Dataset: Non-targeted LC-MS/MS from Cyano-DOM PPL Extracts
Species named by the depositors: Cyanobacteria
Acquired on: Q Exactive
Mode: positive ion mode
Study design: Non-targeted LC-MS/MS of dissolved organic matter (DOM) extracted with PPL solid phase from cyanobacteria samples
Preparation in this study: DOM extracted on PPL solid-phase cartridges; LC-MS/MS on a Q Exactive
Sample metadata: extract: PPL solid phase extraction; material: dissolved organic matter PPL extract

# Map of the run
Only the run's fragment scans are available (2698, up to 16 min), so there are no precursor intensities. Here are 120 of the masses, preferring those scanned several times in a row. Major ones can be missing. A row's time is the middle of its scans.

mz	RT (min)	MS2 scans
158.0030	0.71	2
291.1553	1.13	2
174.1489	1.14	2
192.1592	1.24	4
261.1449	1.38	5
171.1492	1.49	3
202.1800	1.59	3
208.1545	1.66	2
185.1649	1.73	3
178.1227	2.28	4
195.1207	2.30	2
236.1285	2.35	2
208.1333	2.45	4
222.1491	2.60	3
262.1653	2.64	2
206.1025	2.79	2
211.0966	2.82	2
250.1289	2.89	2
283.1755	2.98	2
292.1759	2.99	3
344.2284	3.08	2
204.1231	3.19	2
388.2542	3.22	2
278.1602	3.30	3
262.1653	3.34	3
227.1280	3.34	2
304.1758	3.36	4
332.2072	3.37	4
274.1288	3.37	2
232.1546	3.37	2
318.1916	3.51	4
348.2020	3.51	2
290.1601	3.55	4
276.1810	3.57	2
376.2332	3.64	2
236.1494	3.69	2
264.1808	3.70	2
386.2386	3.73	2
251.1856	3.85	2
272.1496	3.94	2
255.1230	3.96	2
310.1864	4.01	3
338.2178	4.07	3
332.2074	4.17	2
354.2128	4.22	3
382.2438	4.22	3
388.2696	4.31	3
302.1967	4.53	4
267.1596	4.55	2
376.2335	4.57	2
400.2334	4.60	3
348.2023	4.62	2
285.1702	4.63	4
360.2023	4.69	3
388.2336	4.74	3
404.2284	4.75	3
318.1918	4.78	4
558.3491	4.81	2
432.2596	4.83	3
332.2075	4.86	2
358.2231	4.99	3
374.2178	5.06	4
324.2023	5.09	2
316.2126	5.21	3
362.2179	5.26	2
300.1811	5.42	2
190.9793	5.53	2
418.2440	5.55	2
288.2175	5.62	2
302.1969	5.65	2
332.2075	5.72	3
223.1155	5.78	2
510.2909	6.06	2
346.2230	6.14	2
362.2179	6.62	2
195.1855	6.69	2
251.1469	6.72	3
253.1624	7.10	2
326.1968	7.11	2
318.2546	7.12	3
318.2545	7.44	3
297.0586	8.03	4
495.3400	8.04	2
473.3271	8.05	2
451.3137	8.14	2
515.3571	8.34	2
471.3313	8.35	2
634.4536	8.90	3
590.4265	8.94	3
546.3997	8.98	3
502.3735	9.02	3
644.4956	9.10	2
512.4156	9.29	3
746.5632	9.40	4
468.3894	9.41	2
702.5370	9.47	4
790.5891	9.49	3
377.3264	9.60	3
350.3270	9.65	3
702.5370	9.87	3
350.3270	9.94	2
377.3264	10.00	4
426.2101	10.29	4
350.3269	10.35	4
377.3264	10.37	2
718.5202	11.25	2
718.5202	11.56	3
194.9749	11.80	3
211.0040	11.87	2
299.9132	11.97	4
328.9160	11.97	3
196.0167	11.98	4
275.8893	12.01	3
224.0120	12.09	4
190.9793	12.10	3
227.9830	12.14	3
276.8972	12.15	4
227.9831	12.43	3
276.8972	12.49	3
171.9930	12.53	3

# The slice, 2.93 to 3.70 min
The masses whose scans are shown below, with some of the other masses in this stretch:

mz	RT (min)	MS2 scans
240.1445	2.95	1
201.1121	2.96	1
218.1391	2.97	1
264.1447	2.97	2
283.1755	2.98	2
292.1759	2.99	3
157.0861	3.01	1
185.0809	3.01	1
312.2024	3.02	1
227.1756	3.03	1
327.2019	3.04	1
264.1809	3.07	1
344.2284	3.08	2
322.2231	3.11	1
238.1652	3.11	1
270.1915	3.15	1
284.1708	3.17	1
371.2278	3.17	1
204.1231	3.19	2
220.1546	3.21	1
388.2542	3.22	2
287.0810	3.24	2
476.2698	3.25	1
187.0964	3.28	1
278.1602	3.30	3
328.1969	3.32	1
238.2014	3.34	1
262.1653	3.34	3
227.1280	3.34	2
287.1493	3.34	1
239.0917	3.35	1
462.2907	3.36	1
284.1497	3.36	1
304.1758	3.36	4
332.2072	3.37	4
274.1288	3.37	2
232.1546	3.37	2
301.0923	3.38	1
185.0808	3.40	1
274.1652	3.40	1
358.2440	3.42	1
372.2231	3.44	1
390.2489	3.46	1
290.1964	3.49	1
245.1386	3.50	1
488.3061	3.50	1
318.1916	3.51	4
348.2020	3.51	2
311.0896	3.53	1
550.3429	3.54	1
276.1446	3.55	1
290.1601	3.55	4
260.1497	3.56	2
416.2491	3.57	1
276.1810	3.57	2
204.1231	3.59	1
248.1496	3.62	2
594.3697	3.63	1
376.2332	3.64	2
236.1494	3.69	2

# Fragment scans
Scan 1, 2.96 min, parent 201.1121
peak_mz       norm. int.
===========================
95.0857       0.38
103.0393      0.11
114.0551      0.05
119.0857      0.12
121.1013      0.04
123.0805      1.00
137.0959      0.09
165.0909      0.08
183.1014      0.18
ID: Fragments: 123.0805 C8H11O+, 95.0857 C7H11+. The ion is C10H17O4+.

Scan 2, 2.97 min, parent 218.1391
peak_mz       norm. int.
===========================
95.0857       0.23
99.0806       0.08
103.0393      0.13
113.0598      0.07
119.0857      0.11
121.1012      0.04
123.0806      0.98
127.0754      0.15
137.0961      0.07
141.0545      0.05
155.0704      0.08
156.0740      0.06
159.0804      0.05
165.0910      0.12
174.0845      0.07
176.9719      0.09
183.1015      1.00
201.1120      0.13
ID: Peaks explained: 183.1015 C10H15O3+, 123.0806 C8H11O+, 95.0857 C7H11+. Likely formula C10H16O4 ([M+NH4]+, ion C10H20NO4+).

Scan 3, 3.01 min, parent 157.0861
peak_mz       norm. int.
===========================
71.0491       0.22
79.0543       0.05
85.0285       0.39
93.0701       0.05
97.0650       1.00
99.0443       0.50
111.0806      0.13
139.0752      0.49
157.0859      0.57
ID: Fragment formulas: 139.0752 C8H11O2+, 99.0443 C5H7O2+, 97.0650 C6H9O+. The ion is C8H13O3+.

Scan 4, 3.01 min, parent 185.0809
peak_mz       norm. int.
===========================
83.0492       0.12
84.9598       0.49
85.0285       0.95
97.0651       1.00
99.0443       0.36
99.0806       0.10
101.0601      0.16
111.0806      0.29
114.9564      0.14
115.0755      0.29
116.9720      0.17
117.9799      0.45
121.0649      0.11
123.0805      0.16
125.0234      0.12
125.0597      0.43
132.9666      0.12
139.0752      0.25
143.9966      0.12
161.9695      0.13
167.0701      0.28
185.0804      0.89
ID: Assigned product ions: 125.0597 C7H9O2+, 115.0755 C6H11O2+, 111.0806 C7H11O+, 99.0443 C5H7O2+, 97.0651 C6H9O+, 85.0285 C4H5O2+. The ion is C9H13O4+.

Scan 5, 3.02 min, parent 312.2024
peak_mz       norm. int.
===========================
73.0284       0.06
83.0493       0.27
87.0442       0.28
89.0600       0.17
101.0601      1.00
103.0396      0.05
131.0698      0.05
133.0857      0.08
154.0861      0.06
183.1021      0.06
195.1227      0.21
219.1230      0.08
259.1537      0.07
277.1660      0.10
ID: Peaks explained: 101.0601 C5H9O2+, 87.0442 C4H7O2+. Likely formula C13H26O7 ([M+NH4]+, ion C13H30NO7+).
Possible structures for C13H26O7 [M+NH4]+ (probability): CC(=O)COCCOCCOCCOCCOCCO (0.23); not listed (0.77)

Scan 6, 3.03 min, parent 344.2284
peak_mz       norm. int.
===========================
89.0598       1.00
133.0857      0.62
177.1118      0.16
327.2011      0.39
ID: Fragments: 327.2011 C14H31O8+, 177.1118 C8H17O4+, 89.0598 C4H9O2+. [M+NH4]+ of C14H30O8: heptaethylene glycol, OCCOCCOCCOCCOCCOCCOCCO.
Possible structures for C14H30O8 [M+NH4]+ (probability): heptaethylene glycol, OCCOCCOCCOCCOCCOCCOCCO (0.96); not listed (0.04)

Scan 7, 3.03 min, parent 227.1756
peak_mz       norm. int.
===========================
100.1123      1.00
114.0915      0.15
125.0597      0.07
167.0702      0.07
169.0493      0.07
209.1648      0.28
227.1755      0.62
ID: Fragments: 209.1648 C12H21N2O+, 125.0597 C7H9O2+, 114.0915 C6H12NO+, 100.1123 C6H14N+. The ion is C12H23N2O2+.

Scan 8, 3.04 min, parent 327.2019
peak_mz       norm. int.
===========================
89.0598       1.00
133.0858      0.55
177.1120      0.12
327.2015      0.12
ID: Comes out with scan 6, and the two masses fit one molecule, C14H30O8, as [M+NH4]+ there and [M+H]+ here. The ion is then C14H31O8+.

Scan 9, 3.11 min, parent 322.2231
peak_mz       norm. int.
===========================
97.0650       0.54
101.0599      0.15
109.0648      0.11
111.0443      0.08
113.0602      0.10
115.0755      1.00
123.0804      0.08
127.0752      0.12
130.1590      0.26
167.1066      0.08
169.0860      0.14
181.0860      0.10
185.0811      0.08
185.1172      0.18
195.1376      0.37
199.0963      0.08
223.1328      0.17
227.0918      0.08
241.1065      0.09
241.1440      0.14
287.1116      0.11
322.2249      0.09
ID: The ion is C15H32NO6+.

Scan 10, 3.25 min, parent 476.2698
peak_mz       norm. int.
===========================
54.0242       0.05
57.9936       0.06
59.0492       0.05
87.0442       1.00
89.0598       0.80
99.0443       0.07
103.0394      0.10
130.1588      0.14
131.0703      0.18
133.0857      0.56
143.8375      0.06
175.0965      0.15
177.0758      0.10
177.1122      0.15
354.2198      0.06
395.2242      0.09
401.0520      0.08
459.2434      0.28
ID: Fragment formulas: 459.2434 C19H39O12+, 131.0703 C6H11O3+, 89.0598 C4H9O2+, 87.0442 C4H7O2+. Likely formula C19H38O12 ([M+NH4]+, ion C19H42NO12+).

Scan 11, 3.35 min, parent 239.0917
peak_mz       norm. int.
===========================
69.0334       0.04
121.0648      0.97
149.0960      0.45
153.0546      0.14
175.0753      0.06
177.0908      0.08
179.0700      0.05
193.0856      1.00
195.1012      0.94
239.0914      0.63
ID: Fragment formulas: 193.0856 C11H13O3+, 121.0648 C8H9O+. The ion is C12H15O5+.

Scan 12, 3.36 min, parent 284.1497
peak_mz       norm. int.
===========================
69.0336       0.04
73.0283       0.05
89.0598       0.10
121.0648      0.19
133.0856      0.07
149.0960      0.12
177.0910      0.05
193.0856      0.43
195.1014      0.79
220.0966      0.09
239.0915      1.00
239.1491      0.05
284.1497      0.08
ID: Losses from the precursor: C2H7N to 239.0915, C3H9NO2 to 193.0856. Fragments: 239.0915 C12H15O5+, 195.1014 C11H15O3+, 193.0856 C11H13O3+, 149.0960 C10H13O+, 121.0648 C8H9O+, 89.0598 C4H9O2+. Best ion formula, uncertain: C14H22NO5+.

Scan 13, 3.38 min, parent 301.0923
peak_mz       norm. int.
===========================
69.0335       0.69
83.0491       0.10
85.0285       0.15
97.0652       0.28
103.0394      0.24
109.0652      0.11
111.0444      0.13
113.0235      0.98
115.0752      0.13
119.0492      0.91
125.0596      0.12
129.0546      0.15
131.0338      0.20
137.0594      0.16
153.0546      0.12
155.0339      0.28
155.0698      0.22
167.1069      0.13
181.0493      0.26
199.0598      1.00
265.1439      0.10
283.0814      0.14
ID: Assigned product ions: 199.0598 C9H11O5+, 155.0339 C7H7O4+, 119.0492 C8H7O+, 113.0235 C5H5O3+, 97.0652 C6H9O+, 69.0335 C4H5O+. Likely formula C13H16O8 ([M+H]+, ion C13H17O8+).

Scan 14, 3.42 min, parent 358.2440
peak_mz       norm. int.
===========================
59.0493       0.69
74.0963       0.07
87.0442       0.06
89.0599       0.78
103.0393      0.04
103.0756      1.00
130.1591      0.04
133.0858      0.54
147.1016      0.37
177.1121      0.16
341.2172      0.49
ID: Losses from the precursor: NH3 to 341.2172. Assigned product ions: 341.2172 C15H33O8+, 177.1121 C8H17O4+, 147.1016 C7H15O3+, 103.0756 C5H11O2+, 89.0599 C4H9O2+, 59.0493 C3H7O+. Likely COCCOCCOCCOCCOCCOCCOCCO (C15H32O8, [M+NH4]+). Class: Organooxygen compounds.
Possible structures for C15H32O8 [M+NH4]+ (probability): COCCOCCOCCOCCOCCOCCOCCO (0.78); not listed (0.22)

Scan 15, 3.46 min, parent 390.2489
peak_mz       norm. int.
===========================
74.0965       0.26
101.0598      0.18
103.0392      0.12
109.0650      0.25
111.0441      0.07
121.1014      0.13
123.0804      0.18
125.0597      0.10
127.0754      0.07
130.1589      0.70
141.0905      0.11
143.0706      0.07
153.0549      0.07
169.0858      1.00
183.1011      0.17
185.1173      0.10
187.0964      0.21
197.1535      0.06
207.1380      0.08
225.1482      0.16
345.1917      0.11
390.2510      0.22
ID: Losses from the precursor: C2H7N to 345.1917. Best ion formula, uncertain: C19H36NO7+.

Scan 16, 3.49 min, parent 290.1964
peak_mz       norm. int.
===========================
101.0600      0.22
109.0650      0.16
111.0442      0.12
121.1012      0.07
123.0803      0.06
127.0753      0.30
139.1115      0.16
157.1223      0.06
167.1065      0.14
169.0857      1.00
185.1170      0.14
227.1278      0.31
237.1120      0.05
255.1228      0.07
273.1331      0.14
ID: Fragment formulas: 227.1278 C12H19O4+, 127.0753 C7H11O2+. Best ion formula, uncertain: C14H28NO5+.

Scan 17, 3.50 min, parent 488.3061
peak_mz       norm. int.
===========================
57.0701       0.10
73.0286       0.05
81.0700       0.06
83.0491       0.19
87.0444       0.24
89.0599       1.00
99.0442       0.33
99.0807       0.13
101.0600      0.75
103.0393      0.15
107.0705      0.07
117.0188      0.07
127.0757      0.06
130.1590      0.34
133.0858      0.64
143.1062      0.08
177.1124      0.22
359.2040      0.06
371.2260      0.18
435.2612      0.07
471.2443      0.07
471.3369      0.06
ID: Fragment formulas: 101.0600 C5H9O2+, 99.0442 C5H7O2+, 89.0599 C4H9O2+. The ion is C21H46NO11+.

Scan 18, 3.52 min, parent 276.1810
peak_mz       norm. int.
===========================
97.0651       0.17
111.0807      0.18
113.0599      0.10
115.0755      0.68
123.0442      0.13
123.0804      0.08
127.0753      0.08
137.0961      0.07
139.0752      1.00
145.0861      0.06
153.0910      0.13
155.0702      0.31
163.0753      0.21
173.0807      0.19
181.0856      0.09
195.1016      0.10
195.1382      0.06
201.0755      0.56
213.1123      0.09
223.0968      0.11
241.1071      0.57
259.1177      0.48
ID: Peaks explained: 173.0807 C8H13O4+, 163.0753 C10H11O2+, 139.0752 C8H11O2+, 115.0755 C6H11O2+, 111.0807 C7H11O+, 97.0651 C6H9O+. Likely formula C13H22O5 ([M+NH4]+, ion C13H26NO5+).

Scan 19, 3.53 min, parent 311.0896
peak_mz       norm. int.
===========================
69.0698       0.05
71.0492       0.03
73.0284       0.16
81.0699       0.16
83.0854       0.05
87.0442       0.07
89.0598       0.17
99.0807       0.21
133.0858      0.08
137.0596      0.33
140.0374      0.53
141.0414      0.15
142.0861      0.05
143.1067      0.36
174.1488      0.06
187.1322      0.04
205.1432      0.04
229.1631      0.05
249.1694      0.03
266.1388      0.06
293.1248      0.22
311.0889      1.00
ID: Best ion formula, uncertain: C16H16NaO5+. A better scan would help confirm this.

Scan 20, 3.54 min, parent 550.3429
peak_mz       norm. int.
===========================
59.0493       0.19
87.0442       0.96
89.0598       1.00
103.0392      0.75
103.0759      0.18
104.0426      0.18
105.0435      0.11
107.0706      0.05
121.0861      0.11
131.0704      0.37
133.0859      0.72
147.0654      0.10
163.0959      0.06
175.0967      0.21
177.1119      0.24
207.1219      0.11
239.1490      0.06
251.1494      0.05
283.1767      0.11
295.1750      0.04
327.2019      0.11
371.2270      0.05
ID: Likely formula C23H48O13 ([M+NH4]+, ion C23H52NO13+).

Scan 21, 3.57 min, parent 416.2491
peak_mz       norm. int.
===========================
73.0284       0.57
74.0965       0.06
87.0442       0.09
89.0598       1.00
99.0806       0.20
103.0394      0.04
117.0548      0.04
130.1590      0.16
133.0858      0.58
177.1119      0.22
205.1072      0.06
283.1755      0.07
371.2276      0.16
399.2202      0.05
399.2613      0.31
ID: Losses from the precursor: CH3NO to 371.2276. Best ion formula, uncertain: C17H38NO10+. A better scan would help confirm this.
Possible structures for C17H34O10 [M+NH4]+ (probability): O=C(O)CCOCCOCCOCCOCCOCCOCCOCCO (0.24); COC(=O)COCCOCCOCCOCCOCCOCCOCCO (0.09); not listed (0.67)

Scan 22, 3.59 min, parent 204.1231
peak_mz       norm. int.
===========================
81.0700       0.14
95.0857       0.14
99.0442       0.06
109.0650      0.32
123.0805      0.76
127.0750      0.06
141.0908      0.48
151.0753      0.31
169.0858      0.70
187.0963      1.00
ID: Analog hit: gamma-Octanolactone | CCCCC1CCC(=O)O1 | [M+NH4]+ | delta +43.9898 | +CO2. 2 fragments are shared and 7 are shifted. Likely C9H14O4, observed as [M+NH4]+. The formula is firmer than the structure.

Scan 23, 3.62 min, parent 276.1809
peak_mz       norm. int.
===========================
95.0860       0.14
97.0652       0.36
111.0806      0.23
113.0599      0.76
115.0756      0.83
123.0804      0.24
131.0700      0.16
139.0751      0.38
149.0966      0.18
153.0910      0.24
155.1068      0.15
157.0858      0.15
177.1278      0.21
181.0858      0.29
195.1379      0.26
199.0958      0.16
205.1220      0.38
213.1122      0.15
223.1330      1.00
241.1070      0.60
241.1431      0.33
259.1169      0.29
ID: Losses from the precursor: H2O + NH3 to 241.1431. Fragment formulas: 223.1330 C13H19O3+, 205.1220 C13H17O2+, 139.0751 C8H11O2+, 115.0756 C6H11O2+, 113.0599 C6H9O2+, 97.0652 C6H9O+. Likely formula C13H22O5 ([M+NH4]+, ion C13H26NO5+).

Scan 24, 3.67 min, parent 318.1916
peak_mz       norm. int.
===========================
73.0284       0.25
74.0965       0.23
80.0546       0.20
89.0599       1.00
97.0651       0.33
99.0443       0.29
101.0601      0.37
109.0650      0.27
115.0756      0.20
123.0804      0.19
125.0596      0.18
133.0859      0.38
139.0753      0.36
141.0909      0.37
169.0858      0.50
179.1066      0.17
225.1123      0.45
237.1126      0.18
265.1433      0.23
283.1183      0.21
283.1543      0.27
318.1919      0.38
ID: Losses from the precursor: H2O + NH3 to 283.1543. Peaks explained: 169.0858 C9H13O3+, 89.0599 C4H9O2+. Best ion formula, uncertain: C15H28NO6+.

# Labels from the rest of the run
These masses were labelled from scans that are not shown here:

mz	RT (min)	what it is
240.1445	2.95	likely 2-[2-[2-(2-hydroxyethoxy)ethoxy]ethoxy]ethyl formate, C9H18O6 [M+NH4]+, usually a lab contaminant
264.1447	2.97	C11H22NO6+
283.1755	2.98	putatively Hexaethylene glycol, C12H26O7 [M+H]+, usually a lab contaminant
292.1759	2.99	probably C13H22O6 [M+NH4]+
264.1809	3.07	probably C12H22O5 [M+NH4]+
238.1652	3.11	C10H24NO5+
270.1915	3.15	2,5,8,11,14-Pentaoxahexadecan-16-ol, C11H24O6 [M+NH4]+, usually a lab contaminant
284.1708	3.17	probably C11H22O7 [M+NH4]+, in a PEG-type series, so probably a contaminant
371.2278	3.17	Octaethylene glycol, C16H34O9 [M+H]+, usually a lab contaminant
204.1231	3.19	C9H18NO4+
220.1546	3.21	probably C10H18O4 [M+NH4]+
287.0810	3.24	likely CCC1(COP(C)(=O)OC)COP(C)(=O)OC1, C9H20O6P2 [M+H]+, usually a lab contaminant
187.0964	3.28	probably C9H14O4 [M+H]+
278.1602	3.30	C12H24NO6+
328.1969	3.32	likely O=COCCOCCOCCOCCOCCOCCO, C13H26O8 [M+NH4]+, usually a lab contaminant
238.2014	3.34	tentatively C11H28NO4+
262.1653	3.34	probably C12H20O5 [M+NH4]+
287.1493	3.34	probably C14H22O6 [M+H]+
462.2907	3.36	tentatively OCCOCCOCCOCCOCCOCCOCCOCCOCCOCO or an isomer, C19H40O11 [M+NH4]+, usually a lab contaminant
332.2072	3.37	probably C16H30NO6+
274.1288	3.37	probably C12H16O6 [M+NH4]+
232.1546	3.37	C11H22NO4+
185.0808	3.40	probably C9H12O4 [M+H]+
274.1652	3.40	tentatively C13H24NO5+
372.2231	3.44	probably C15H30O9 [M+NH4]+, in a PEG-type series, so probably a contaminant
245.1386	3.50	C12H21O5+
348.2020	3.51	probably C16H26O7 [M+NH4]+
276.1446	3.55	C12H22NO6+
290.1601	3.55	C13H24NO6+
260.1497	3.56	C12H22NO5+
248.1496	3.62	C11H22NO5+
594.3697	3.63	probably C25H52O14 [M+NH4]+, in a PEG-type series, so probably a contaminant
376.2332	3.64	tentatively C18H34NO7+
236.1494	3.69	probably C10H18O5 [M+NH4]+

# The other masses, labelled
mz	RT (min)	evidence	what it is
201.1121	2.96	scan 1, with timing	probably [M+H]+ of the molecule that gives 218.1391 (C10H16O4)
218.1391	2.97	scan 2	probably C10H16O4 [M+NH4]+
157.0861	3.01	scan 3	C8H13O3+
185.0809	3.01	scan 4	C9H13O4+
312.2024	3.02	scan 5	probably C13H26O7 [M+NH4]+
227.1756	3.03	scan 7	C12H23N2O2+
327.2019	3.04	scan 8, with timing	probably [M+H]+ of the molecule that gives 344.2284 (heptaethylene glycol), usually a lab contaminant
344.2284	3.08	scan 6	heptaethylene glycol, C14H30O8 [M+NH4]+, usually a lab contaminant
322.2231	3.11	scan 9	C15H32NO6+
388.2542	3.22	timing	probably [M+NH4]+ of the molecule that gives 371.2278 (Octaethylene glycol), usually a lab contaminant
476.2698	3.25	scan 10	probably C19H38O12 [M+NH4]+
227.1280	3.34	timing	probably [M+H-H2O]+ of the molecule that gives 262.1653 (C12H20O5)
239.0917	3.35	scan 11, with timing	probably [M+H-H2O]+ of the molecule that gives 274.1288 (C12H16O6)
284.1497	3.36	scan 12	tentatively C14H22NO5+
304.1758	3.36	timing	probably [M+NH4]+ of the molecule that gives 287.1493 (C14H22O6)
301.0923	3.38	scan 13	probably C13H16O8 [M+H]+
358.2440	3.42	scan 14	likely COCCOCCOCCOCCOCCOCCOCCO, C15H32O8 [M+NH4]+, usually a lab contaminant
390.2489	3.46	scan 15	tentatively C19H36NO7+
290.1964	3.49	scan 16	tentatively C14H28NO5+
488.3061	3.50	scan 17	C21H46NO11+
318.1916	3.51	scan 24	tentatively C15H28NO6+
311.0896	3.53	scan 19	tentatively C16H16NaO5+
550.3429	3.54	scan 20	probably C23H48O13 [M+NH4]+, in a PEG-type series, so probably a contaminant
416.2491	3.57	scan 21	tentatively C17H38NO10+, in a PEG-type series, so probably a contaminant
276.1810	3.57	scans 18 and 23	probably C13H22O5 [M+NH4]+
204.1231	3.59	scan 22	probably C9H14O4 [M+NH4]+

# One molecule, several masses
- At 2.97 min, 2 masses probably come from one molecule, C10H16O4: 218.1391 [M+NH4]+ and 201.1121 [M+H]+.
- At 3.08 min, 2 masses probably come from one molecule, heptaethylene glycol (C14H30O8), usually a lab contaminant: 344.2284 [M+NH4]+ and 327.2019 [M+H]+.
- At 3.17 min, 2 masses probably come from one molecule, Octaethylene glycol (C16H34O9), usually a lab contaminant: 371.2278 [M+H]+ and 388.2542 [M+NH4]+.
- At 3.34 min, 2 masses probably come from one molecule, C12H20O5: 262.1653 [M+NH4]+ and 227.1280 [M+H-H2O]+.
- At 3.34 min, 2 masses probably come from one molecule, C14H22O6: 287.1493 [M+H]+ and 304.1758 [M+NH4]+.
- At 3.37 min, 2 masses probably come from one molecule, C12H16O6: 274.1288 [M+NH4]+ and 239.0917 [M+H-H2O]+.